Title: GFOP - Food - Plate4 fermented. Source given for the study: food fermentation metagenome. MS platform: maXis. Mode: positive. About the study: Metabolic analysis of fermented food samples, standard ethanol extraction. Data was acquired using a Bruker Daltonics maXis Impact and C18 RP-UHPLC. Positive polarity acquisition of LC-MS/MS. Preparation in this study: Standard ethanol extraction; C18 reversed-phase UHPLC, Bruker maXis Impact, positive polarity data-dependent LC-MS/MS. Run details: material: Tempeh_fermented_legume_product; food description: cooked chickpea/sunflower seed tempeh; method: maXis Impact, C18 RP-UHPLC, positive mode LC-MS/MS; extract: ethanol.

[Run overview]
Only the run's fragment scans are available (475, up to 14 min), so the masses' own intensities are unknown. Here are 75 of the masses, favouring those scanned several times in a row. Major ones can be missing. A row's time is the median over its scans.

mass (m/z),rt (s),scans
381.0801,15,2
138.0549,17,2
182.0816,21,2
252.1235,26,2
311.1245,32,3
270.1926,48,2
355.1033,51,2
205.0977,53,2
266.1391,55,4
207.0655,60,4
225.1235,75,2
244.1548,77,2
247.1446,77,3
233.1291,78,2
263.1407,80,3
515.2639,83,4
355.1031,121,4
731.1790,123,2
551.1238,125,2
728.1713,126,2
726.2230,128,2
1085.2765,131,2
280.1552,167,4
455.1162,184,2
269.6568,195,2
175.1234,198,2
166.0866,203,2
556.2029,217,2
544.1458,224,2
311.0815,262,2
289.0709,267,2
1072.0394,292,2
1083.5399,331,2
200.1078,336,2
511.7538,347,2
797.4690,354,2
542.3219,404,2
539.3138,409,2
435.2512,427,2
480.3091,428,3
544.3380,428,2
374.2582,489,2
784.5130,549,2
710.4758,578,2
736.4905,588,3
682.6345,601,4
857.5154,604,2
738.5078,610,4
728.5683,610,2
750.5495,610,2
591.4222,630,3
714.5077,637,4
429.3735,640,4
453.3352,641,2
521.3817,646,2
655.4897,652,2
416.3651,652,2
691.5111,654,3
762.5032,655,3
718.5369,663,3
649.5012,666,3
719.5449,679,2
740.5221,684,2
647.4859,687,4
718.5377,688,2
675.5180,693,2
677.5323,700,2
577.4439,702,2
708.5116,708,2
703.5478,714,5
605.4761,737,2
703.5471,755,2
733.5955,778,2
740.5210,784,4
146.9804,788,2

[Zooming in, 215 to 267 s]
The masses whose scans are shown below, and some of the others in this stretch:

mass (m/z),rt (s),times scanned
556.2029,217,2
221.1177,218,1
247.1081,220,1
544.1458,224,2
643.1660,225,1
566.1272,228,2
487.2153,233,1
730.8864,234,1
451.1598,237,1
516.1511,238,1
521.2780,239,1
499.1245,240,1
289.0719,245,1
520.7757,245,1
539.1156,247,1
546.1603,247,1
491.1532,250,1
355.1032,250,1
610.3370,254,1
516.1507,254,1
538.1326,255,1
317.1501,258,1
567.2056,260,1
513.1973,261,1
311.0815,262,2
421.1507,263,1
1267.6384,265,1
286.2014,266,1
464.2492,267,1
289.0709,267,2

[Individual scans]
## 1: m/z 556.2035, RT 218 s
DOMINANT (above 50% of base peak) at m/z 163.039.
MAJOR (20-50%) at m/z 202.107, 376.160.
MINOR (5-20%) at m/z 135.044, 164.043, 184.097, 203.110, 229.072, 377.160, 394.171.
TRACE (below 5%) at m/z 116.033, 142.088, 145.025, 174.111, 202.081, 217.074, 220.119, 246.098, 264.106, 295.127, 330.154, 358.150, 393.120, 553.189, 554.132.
Likely formula C25H33NO13 ([M+H]+, ion C25H34NO13+). (p = 0.96). Likely class: Organooxygen compounds.
Peak assignments: 394.171 C16H28NO10+ | 376.160 C16H26NO9+ | 330.154 C15H24NO7+ | 202.107 C9H16NO4+ | 184.097 C9H14NO3+ | 163.039 C9H7O3+ | 135.044 C8H7O2+

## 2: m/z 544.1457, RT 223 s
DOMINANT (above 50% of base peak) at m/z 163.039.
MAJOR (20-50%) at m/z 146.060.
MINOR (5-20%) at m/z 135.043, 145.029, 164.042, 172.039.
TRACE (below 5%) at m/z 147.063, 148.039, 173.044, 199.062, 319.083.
Tentatively O=C(C=Cc1ccc(O)c(O)c1)OC1CC(O)(C(=O)O)CC(O)C1OC(=O)CC1(O)C(=O)Nc2ccccc21 or a related isomer (C26H25NO12, [M+H]+). (p = 0.50). Likely class: Organooxygen compounds.
Peak assignments: 172.039 C10H6NO2+ | 163.039 C9H7O3+ | 146.060 C9H8NO+ | 145.029 C9H5O2+ | 135.043 C8H7O2+
Candidates for C26H25NO12 [M+H]+, with the chance of each: O=C(C=Cc1ccc(O)c(O)c1)OC1CC(O)(C(=O)O)CC(O)C1OC(=O)CC1(O)C(=O)Nc2ccccc21: 0.21 | O=C(C=Cc1ccc(O)c(O)c1)OC1CC(O)(C(=O)O)CC(OC(=O)CC2(O)C(=O)Nc3ccccc32)C1O: 0.18 | O=C(C=Cc1ccc(O)c(O)c1)OC1C(O)CC(O)(C(=O)O)CC1OC(=O)CC1(O)C(=O)Nc2ccccc21 (in silico): 0.04 | none of these: 0.57

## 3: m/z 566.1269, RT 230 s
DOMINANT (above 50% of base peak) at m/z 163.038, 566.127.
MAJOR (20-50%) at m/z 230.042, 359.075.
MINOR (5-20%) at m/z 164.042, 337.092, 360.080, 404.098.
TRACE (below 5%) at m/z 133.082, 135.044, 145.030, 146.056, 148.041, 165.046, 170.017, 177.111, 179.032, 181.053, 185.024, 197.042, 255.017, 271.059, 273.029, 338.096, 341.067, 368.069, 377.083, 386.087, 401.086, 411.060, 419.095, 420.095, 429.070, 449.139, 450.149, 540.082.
Elutes with scan 2, and together they fit one molecule, C26H25NO12, as [M+H]+ there and [M+Na]+ here. That would make the ion C26H25NNaO12+.
Peak assignments: 566.127 C26H25NNaO12+ precursor | 404.098 C19H18NO9+ | 386.087 C19H16NO8+ | 359.075 C16H16NaO8+ | 337.092 C16H17O8+ | 230.042 C10H9NNaO4+ | 179.032 C7H8NaO4+ | 163.038 C9H7O3+ | 135.044 C8H7O2+
Candidates for C26H25NO12 [M+Na]+, with the chance of each: O=C(C=Cc1ccc(O)c(O)c1)OC1CC(O)(C(=O)O)CC(OC(=O)CC2(O)C(=O)Nc3ccccc32)C1O: 0.23 | O=C(C=Cc1ccc(O)c(O)c1)OC1CC(O)(C(=O)O)CC(O)C1OC(=O)CC1(O)C(=O)Nc2ccccc21: 0.22 | O=C(C=Cc1ccc(O)c(O)c1)OC1C(O)CC(O)(C(=O)O)CC1OC(=O)CC1(O)C(=O)Nc2ccccc21 (in silico): 0.03 | none of these: 0.52

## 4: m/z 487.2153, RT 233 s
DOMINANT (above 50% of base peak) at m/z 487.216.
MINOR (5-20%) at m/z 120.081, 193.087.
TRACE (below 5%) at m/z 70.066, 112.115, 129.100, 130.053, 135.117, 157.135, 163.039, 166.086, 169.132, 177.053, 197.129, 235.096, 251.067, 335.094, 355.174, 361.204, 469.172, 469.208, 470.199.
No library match. No formula scored well. Fragments with one fitting formula: 135.117 C10H15+, 120.081 C8H10N+, 70.066 C4H8N+. Possible markers: 120.081 (phenylalanine immonium).

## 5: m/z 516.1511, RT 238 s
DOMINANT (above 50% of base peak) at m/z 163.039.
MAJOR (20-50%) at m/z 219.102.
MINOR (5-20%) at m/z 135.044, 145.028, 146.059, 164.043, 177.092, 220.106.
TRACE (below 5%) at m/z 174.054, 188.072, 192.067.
Composition C25H26NO11+; not identified further. (p = 0.99). Likely class: Organooxygen compounds.
Peak assignments: 219.102 C13H15O3+ | 163.039 C9H7O3+ | 146.059 C9H8NO+ | 145.028 C9H5O2+ | 135.044 C8H7O2+

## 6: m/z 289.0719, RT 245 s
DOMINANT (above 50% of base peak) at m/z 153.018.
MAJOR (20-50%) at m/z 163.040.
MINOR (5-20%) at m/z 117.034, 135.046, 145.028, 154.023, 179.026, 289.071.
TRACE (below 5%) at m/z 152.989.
Eriodictyol, C15H12O6, [M+H]+, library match (level 2). SMILES O=C1CC(c2ccc(O)c(O)c2)Oc2cc(O)cc(O)c21 Ambiguous: O=C1c2cc(O)cc(O)c2OCC1c1ccc(O)c(O)c1 fits too.
Peak assignments: 289.071 C15H13O6+ precursor | 163.040 C9H7O3+ | 153.018 C7H5O4+ | 145.028 C9H5O2+ | 117.034 C8H5O+

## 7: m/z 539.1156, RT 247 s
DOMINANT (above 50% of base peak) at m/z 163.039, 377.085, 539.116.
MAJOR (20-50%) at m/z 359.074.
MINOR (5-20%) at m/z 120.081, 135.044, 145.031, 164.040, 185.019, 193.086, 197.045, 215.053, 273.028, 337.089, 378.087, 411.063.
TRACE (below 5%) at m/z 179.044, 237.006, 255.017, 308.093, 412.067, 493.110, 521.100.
[M+Na]+ of C25H24O12: Isochlorogenic acid A, O=C(C=Cc1ccc(O)c(O)c1)OC1CC(O)(C(=O)O)CC(OC(=O)C=Cc2ccc(O)c(O)c2)C1O, or an isomer much like it. (p = 0.96).
Peak assignments: 539.116 C25H24NaO12+ precursor | 493.110 C24H22NaO10+ loss of CH2O2 | 359.074 C16H16NaO8+ | 337.089 C14H18NaO8+ | 215.053 C7H12NaO6+ | 197.045 C9H9O5+ | 193.086 C11H13O3+ | 163.039 C9H7O3+ | 135.044 C8H7O2+
Candidates for C25H24O12 [M+Na]+, with the chance of each: Isochlorogenic acid A, O=C(C=Cc1ccc(O)c(O)c1)OC1CC(O)(C(=O)O)CC(OC(=O)C=Cc2ccc(O)c(O)c2)C1O: 0.28 | O=C(C=Cc1ccc(O)c(O)c1)OC1CC(OC(=O)C=Cc2ccc(O)c(O)c2)C(O)C(O)(C(=O)O)C1: 0.12 | 1,4-Dicaffeoylquinic acid, O=C(C=Cc1ccc(O)c(O)c1)OC1C(O)CC(OC(=O)C=Cc2ccc(O)c(O)c2)(C(=O)O)CC1O: 0.09 | O=C(C=Cc1ccc(O)c(O)c1)OC1CCC(OC(=O)C=Cc2ccc(O)c(O)c2)(C(=O)O)C(O)C1O: 0.06 | O=C(C=Cc1ccc(O)c(O)c1)OC1CC(O)(C(=O)O)CC(O)C1OC(=O)C=Cc1cccc(O)c1O: 0.05 | none of these: 0.40

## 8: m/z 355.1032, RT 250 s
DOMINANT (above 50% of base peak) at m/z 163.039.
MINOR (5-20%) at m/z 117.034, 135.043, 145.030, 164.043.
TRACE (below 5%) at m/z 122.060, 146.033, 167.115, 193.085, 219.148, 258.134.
C16H18O9, seen as [M+H]+. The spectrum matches Chlorogenic Acid, O=C(C=Cc1ccc(O)c(O)c1)OC1CC(O)(C(=O)O)CC(O)C1O (MSI level 2). Alternative with the same formula: Cryptochlorogenic acid (O=C(C=Cc1ccc(O)c(O)c1)OC1C(O)CC(O)(C(=O)O)CC1O).
Peak assignments: 163.039 C9H7O3+ | 135.043 C8H7O2+ | 117.034 C8H5O+

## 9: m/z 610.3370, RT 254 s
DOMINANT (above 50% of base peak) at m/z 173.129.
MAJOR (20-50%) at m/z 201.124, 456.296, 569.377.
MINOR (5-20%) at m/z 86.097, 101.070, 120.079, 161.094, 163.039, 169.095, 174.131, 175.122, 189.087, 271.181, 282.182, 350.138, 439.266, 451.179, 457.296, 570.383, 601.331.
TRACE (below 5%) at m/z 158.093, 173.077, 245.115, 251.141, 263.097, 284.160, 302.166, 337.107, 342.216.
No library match. No formula scored well. Fragments with one fitting formula: 173.129 C8H17N2O2+, 86.097 C5H12N+.

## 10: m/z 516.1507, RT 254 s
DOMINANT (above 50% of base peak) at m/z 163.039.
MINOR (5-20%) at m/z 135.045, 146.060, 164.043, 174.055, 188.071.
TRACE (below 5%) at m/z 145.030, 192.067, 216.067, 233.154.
Composition C25H26NO11+; not identified further. (p = 0.99).
Peak assignments: 188.071 C11H10NO2+ | 174.055 C10H8NO2+ | 163.039 C9H7O3+ | 146.060 C9H8NO+ | 135.045 C8H7O2+

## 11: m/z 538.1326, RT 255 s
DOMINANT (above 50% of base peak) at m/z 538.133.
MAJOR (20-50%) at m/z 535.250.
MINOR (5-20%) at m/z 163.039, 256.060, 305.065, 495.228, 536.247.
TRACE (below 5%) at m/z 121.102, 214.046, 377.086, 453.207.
Composition C25H25NNaO11+; not identified further. This ion alone may not settle the call.

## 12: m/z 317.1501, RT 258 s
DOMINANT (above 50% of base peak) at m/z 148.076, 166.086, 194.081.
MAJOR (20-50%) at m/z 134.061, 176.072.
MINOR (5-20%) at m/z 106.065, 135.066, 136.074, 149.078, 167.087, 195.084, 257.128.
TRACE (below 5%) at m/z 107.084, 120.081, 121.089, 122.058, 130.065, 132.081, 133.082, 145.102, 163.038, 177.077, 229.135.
Likely formula C17H20N2O4 ([M+H]+, ion C17H21N2O4+). (p = 0.86).
Peak assignments: 257.128 C15H17N2O2+ loss of C2H4O2 | 229.135 C14H17N2O+ loss of C3H4O3 | 194.081 C10H12NO3+ | 166.086 C9H12NO2+ | 148.076 C9H10NO+ | 134.061 C8H8NO+ | 106.065 C7H8N+
Candidates for C17H20N2O4 [M+H]+, with the chance of each: Cc1c(C=O)[nH]c(Cc2[nH]c(C=O)c(C)c2CCC(=O)O)c1C (in silico): 0.13 | Cc1c(C=O)[nH]c(Cc2[nH]c(C=O)c(CCC(=O)O)c2C)c1C (in silico): 0.03 | none of these: 0.84

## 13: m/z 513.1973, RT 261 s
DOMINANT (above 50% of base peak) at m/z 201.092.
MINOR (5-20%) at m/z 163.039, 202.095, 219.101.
Composition C24H33O12+; not identified further. (p = 0.97).
Peak assignments: 219.101 C13H15O3+ | 201.092 C13H13O2+ | 163.039 C9H7O3+

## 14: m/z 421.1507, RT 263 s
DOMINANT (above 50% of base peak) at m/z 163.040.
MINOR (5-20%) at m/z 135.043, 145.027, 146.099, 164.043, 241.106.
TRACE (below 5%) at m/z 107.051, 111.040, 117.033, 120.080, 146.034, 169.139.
Composition C21H25O9+; not identified further. (p = 0.99).
Peak assignments: 163.040 C9H7O3+ | 135.043 C8H7O2+

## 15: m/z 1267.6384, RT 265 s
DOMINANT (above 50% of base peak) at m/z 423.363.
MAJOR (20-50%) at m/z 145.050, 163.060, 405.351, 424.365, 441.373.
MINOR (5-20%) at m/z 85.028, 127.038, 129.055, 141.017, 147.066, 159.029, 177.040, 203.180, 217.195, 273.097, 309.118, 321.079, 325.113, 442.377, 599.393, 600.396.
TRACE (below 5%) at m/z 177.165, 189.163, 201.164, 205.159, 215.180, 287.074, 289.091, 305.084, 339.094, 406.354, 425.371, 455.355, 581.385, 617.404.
Tentatively CC1OC(OC2C(OC3C(OC4CCC5(C)C(CCC6(C)C5CC=C5C7CC(C)(C)CC(OC8OC(CO)C(O)C(O)C8OC8OC(CO)C(O)C(O)C8O)C7(C)CCC56C)C4(C)CO)OC(C(=O)O)C(O)C3O)OC(CO)C(O)C2O)C(O)C(O)C1O or a related isomer (C60H98O28, [M+H]+). (p = 0.51).
Peak assignments: 441.373 C30H49O2+ | 423.363 C30H47O+ | 405.351 C30H45+ | 339.094 C12H19O11+ | 325.113 C12H21O10+ | 309.118 C12H21O9+ | 273.097 C12H17O7+ | 217.195 C16H25+ | 203.180 C15H23+ | 189.163 C14H21+ | 177.040 C6H9O6+ | 163.060 C6H11O5+ | 159.029 C6H7O5+ | 147.066 C6H11O4+ | 145.050 C6H9O4+ | 129.055 C6H9O3+ | 127.038 C6H7O3+ | 85.028 C4H5O2+

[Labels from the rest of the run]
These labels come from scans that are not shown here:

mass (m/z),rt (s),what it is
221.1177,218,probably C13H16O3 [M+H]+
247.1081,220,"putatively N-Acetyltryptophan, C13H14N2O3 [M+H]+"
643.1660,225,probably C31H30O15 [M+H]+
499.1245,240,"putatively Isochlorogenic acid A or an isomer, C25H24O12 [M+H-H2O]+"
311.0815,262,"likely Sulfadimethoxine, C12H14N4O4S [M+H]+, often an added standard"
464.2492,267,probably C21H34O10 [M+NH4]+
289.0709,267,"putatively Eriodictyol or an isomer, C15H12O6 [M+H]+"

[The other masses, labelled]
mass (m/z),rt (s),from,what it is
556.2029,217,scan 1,probably C25H33NO13 [M+H]+
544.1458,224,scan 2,"tentatively O=C(C=Cc1ccc(O)c(O)c1)OC1CC(O)(C(=O)O)CC(O)C1OC(=O)CC1(O)C(=O)Nc2ccccc21 or an isomer, C26H25NO12 [M+H]+"
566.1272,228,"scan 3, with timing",probably [M+Na]+ of the molecule that gives 544.1458 (C26H25NO12)
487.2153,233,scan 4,unknown
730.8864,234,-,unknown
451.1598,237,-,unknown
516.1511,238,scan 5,C25H26NO11+
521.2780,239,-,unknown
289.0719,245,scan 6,"putatively Eriodictyol or an isomer, C15H12O6 [M+H]+"
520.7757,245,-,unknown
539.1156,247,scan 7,"Isochlorogenic acid A or an isomer, C25H24O12 [M+Na]+"
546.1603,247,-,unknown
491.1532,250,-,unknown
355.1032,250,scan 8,"putatively Chlorogenic Acid or an isomer, C16H18O9 [M+H]+"
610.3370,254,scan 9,unknown
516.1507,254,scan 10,C25H26NO11+
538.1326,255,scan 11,probably C25H25NNaO11+
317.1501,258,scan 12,probably C17H20N2O4 [M+H]+
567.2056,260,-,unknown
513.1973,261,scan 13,C24H33O12+
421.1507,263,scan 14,C21H25O9+
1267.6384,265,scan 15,"tentatively CC1OC(OC2C(OC3C(OC4CCC5(C)C(CCC6(C)C5CC=C5C7CC(C)(C)CC(OC8OC(CO)C(O)C(O)C8OC8OC(CO)C(O)C(O)C8O)C7(C)CCC56C)C4(C)CO)OC(C(=O)O)C(O)C3O)OC(CO)C(O)C2O)C(O)C(O)C1O or an isomer, C60H98O28 [M+H]+"
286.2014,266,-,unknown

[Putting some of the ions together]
- At 224 s, 2 masses probably come from one molecule, tentatively O=C(C=Cc1ccc(O)c(O)c1)OC1CC(O)(C(=O)O)CC(O)C1OC(=O)CC1(O)C(=O)Nc2ccccc21 or an isomer (C26H25NO12): 544.1458 [M+H]+ and 566.1272 [M+Na]+.